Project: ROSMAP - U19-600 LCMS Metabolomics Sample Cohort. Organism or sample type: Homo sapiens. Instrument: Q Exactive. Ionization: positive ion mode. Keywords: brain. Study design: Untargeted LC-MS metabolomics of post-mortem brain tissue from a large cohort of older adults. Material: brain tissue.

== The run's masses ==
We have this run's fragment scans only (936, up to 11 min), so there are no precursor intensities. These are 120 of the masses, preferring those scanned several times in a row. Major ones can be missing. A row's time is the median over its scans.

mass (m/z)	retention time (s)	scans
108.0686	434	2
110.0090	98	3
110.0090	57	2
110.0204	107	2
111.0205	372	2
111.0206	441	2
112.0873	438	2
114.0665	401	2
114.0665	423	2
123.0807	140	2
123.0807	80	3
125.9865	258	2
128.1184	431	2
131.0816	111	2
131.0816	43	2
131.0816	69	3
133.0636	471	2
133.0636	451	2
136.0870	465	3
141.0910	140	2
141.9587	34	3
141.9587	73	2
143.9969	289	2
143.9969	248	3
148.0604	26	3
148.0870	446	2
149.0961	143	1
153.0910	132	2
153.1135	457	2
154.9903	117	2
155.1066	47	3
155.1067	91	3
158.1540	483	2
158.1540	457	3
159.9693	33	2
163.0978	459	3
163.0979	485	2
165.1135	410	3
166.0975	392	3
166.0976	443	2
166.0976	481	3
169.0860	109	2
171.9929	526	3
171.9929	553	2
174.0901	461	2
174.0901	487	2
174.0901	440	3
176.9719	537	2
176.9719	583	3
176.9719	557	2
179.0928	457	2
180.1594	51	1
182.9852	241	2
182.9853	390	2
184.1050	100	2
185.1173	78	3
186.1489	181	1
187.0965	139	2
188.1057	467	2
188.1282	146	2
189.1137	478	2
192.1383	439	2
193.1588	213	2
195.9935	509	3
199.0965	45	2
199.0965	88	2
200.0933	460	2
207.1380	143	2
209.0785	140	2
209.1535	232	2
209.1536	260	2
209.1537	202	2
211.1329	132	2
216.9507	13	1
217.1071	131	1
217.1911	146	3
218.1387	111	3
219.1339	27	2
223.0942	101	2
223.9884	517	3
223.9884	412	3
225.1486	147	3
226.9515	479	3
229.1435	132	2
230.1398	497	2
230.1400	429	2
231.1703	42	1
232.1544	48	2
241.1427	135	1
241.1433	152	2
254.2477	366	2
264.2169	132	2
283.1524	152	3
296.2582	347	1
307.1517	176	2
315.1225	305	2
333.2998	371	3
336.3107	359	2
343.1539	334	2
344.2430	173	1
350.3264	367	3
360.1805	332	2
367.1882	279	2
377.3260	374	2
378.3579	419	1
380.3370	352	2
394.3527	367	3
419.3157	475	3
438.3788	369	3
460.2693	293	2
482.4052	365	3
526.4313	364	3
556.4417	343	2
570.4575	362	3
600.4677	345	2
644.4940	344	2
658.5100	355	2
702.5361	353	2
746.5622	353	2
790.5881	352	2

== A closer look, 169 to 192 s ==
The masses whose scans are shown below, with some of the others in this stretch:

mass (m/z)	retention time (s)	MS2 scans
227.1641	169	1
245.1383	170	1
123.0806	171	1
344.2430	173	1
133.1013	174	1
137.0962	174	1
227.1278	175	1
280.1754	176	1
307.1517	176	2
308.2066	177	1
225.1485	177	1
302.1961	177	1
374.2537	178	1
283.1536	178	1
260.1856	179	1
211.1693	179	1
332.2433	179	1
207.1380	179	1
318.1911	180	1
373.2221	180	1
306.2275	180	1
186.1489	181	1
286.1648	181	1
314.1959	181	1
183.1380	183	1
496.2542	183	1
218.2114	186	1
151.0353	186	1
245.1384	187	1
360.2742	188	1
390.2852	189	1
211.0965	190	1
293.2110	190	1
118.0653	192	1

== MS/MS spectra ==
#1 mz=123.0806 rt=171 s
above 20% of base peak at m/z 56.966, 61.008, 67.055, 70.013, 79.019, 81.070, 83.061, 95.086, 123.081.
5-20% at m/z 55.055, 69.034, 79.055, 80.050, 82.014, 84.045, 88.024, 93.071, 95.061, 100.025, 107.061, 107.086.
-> Neutral losses: CO to 95.086, C2H2O to 81.070. Assigned ions: 81.070 C6H9+, 79.019 C5H3O+. Ion formula C8H11O+; adduct and structure open. Possibly formed in the source.

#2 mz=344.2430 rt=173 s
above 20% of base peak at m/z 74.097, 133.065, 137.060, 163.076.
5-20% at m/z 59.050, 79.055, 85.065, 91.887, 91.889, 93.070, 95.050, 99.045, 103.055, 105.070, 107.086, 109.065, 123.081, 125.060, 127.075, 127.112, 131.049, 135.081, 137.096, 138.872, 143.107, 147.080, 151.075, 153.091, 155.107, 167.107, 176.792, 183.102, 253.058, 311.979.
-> Fragment formulas: 163.076 C10H11O2+, 137.060 C8H9O2+, 133.065 C9H9O+, 123.081 C8H11O+, 109.065 C7H9O+, 99.045 C5H7O2+. Best ion formula, uncertain: C18H34NO5+.

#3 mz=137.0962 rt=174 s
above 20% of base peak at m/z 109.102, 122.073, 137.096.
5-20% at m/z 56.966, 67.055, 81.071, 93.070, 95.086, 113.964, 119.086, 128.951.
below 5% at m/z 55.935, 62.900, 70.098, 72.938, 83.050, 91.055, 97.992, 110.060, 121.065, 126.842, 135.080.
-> Neutral losses: H2O to 119.086, CO to 109.102, C2H2O to 95.086. Fragment formulas: 119.086 C9H11+, 109.102 C8H13+, 67.055 C5H7+. C9H13O+; most likely C9H12O as [M+H]+. No structure assigned.

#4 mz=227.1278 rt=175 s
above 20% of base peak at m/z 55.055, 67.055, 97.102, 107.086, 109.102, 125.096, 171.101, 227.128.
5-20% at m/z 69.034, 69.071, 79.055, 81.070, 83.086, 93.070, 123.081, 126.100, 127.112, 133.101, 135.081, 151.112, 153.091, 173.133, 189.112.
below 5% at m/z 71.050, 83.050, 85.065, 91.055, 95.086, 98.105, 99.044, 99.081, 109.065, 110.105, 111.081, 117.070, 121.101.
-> Neutral losses: C6H10O4 to 81.070. Peaks explained: 125.096 C8H13O+, 97.102 C7H13+. C12H19O4+; most likely C12H18O4 as [M+H]+. No structure assigned.

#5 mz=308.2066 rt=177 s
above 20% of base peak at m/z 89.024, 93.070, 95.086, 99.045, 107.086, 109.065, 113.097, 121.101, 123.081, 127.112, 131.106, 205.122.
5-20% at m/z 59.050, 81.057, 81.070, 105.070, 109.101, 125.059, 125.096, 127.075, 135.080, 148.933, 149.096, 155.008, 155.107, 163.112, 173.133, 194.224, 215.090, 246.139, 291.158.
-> C14H30NO6+; most likely C14H26O6 as [M+NH4]+. No structure assigned. This scan alone may not settle the call.

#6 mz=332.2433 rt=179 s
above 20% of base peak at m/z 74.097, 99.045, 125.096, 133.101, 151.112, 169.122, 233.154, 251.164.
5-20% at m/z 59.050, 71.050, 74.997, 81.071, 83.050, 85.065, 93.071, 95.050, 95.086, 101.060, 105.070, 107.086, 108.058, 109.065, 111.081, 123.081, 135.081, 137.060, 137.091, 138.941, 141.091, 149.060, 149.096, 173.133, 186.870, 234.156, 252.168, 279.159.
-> Fragments: 251.164 C15H23O3+, 233.154 C15H21O2+, 169.122 C10H17O2+, 151.112 C10H15O+, 133.101 C10H13+, 99.045 C5H7O2+. Best ion formula, uncertain: C17H34NO5+.

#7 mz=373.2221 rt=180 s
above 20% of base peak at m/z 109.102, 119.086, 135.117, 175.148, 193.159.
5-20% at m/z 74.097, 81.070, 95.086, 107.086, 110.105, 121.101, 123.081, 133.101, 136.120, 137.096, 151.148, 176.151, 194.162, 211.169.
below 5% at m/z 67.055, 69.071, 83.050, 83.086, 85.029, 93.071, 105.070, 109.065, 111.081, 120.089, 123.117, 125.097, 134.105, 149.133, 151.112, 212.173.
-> Neutral losses: C6H10O5 to 211.169, C6H12O6 to 193.159. Fragment formulas: 193.159 C13H21O+, 175.148 C13H19+, 135.117 C10H15+, 133.101 C10H13+, 119.086 C9H11+, 109.102 C8H13+. C19H33O7+; most likely C19H32O7 as [M+H]+. No structure assigned. Class: Fatty Acyls.
Ranked candidates for C19H32O7 [M+H]+: 12% CC1=CC(=O)CC(C)(C)C1CCC(C)OC1OC(CO)C(O)C(O)C1O; 88% not listed

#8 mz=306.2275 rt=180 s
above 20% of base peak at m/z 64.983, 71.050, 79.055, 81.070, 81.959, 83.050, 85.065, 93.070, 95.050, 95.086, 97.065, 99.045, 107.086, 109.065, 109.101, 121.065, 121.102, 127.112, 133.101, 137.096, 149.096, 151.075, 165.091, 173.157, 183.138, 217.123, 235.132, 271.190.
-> Assigned ions: 149.096 C10H13O+, 97.065 C6H9O+. Best ion formula, uncertain: C15H32NO5+.

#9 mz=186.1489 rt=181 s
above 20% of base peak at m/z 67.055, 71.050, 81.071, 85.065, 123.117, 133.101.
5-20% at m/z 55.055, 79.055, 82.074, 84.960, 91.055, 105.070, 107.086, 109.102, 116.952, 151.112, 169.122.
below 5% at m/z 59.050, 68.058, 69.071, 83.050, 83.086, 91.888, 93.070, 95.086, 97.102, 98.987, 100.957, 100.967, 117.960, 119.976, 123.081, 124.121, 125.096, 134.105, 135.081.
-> Neutral losses: H2O + NH3 to 151.112. Peaks explained: 133.101 C10H13+, 123.117 C9H15+, 85.065 C5H9O+, 81.071 C6H9+, 71.050 C4H7O+, 67.055 C5H7+. C10H20NO2+; most likely C10H16O2 as [M+NH4]+. No structure assigned.

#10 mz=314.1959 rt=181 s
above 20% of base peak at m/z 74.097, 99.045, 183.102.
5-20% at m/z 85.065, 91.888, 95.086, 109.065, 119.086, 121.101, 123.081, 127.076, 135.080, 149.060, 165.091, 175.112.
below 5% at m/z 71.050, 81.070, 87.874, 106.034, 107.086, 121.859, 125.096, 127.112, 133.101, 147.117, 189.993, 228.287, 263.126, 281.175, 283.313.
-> Fragments: 183.102 C10H15O3+, 165.091 C10H13O2+, 99.045 C5H7O2+. Best ion formula, uncertain: C16H28NO5+.

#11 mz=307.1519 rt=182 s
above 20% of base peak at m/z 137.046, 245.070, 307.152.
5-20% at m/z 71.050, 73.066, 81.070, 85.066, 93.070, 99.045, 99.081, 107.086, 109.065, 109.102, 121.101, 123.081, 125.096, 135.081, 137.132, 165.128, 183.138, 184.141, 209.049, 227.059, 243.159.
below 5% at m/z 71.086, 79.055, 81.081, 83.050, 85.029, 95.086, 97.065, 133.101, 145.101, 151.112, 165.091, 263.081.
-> Fragments: 183.138 C11H19O2+, 123.081 C8H11O+, 73.066 C4H9O+. Best ion formula, uncertain: C15H24NaO5+.
Ranked candidates for C15H24O5 [M+Na]+: 21% Dihydroartemisinin, CC1CCC2C(C)C(O)OC3OC4(C)CCC1C32OO4; 6% Merulin B, (rel)-, CC1(C)CCC(=O)C2(C)OOC3CC12CCC3(O)CO; 73% not listed

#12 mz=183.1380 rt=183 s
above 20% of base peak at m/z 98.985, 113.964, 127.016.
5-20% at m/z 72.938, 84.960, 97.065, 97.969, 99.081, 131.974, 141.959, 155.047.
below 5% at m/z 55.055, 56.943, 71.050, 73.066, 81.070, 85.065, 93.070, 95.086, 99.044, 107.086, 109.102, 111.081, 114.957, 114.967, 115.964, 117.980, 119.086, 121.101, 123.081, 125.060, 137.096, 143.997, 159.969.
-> Fragment formulas: 99.081 C6H11O+, 97.065 C6H9O+. C11H19O2+; most likely C11H18O2 as [M+H]+. No structure assigned. Much of the strong signal is not assigned to this ion.

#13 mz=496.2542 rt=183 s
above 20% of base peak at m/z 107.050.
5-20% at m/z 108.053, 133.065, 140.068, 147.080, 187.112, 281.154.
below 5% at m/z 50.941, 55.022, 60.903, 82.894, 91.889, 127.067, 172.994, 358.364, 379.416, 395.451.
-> By mass alone: 147.080 C10H11O+, 133.065 C9H9O+, 107.050 C7H7O+. Tentative formulas, best first: C25H38NO9+ 0.35. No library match.

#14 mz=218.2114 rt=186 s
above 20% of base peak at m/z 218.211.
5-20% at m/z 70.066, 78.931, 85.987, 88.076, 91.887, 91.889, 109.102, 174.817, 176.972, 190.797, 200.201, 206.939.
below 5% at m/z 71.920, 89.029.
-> Neutral losses: H2O to 200.201. Fragment formulas: 200.201 C12H26NO+, 109.102 C8H13+, 88.076 C4H10NO+. Ion formula C12H28NO2+; adduct and structure open.

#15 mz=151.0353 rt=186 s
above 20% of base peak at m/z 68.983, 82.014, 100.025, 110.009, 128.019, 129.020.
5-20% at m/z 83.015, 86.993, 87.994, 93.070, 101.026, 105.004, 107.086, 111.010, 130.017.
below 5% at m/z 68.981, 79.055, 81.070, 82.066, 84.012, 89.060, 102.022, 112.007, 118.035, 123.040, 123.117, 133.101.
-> Reads as magnesium adduct ion (MgC5H7N2O2+).

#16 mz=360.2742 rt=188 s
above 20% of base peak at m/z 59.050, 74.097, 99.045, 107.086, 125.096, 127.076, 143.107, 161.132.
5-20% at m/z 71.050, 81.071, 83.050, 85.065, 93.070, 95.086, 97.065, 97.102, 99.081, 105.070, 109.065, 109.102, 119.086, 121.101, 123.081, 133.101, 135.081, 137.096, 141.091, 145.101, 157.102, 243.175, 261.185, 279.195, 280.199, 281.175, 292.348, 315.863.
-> Peaks explained: 143.107 C8H15O2+, 125.096 C8H13O+, 59.050 C3H7O+. Best ion formula, uncertain: C19H38NO5+.

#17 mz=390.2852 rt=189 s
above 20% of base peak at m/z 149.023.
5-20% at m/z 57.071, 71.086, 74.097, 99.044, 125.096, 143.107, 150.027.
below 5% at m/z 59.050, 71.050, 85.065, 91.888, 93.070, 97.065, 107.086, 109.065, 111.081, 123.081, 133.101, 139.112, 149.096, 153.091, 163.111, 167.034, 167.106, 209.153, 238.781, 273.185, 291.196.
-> Ion formula C20H40NO6+; adduct and structure open. This scan alone may not settle the call.

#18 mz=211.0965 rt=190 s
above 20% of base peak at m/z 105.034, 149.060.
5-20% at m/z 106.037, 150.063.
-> Fragments: 149.060 C9H9O2+, 105.034 C7H5O+. Likely 2-(2-Hydroxyethoxy)ethyl benzoate, O=C(OCCOCCO)c1ccccc1 (C11H14O4, [M+H]+). Class: Benzene and substituted derivatives.
Ranked candidates for C11H14O4 [M+H]+: 76% 2-(2-Hydroxyethoxy)ethyl benzoate, O=C(OCCOCCO)c1ccccc1; 24% not listed

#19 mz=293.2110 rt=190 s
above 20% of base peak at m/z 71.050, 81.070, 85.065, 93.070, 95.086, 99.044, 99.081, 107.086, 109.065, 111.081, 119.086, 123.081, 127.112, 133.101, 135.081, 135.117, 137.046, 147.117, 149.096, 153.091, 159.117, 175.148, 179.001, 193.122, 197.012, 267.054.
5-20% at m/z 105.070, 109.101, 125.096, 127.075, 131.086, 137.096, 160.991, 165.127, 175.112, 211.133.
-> Assigned product ions: 153.091 C9H13O2+, 107.086 C8H11+, 99.044 C5H7O2+, 95.086 C7H11+, 93.070 C7H9+, 85.065 C5H9O+. C18H29O3+; most likely C18H28O3 as [M+H]+. No structure assigned.

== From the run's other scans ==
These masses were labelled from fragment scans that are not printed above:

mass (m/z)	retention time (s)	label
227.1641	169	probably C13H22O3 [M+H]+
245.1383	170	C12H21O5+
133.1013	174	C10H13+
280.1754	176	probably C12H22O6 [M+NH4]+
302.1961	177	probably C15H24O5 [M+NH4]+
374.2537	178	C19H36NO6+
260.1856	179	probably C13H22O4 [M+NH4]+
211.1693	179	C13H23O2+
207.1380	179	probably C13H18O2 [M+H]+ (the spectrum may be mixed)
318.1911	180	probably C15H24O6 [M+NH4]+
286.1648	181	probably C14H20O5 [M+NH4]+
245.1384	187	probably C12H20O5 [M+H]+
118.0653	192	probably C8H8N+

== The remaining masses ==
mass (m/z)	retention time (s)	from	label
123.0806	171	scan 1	C8H11O+
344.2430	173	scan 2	tentatively C18H34NO5+
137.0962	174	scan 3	probably C9H12O [M+H]+
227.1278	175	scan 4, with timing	probably [M+H-2H2O]+ of the molecule that gives 280.1754 (C12H22O6)
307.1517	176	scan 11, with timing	probably [M+Na]+ of the molecule that gives 302.1961 (C15H24O5)
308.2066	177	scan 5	probably C14H26O6 [M+NH4]+
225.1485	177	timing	probably [M+H-H2O]+ of the molecule that gives 260.1856 (C13H22O4)
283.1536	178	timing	probably [M+H-H2O]+ of the molecule that gives 318.1911 (C15H24O6)
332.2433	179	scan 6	tentatively C17H34NO5+
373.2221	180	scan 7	probably C19H32O7 [M+H]+
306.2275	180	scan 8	tentatively C15H32NO5+
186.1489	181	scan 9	probably C10H16O2 [M+NH4]+
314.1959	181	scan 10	tentatively C16H28NO5+
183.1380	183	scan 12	probably C11H18O2 [M+H]+ (the spectrum may be mixed)
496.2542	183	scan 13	unknown
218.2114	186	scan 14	probably C12H28NO2+
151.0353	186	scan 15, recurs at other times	probably a magnesium adduct ion (perhaps background, or a peak's tail)
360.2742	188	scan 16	tentatively C19H38NO5+
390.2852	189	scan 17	probably C20H40NO6+
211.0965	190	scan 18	likely 2-(2-Hydroxyethoxy)ethyl benzoate, C11H14O4 [M+H]+, usually a lab contaminant
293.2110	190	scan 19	probably C18H28O3 [M+H]+

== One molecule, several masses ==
- At 176 s, 2 masses probably come from one molecule, C12H22O6: 280.1754 [M+NH4]+ and 227.1278 [M+H-2H2O]+.
- At 177 s, 2 masses probably come from one molecule, C15H24O5: 302.1961 [M+NH4]+ and 307.1517 [M+Na]+.
- At 179 s, 2 masses probably come from one molecule, C13H22O4: 260.1856 [M+NH4]+ and 225.1485 [M+H-H2O]+.
- At 180 s, 2 masses probably come from one molecule, C15H24O6: 318.1911 [M+NH4]+ and 283.1536 [M+H-H2O]+.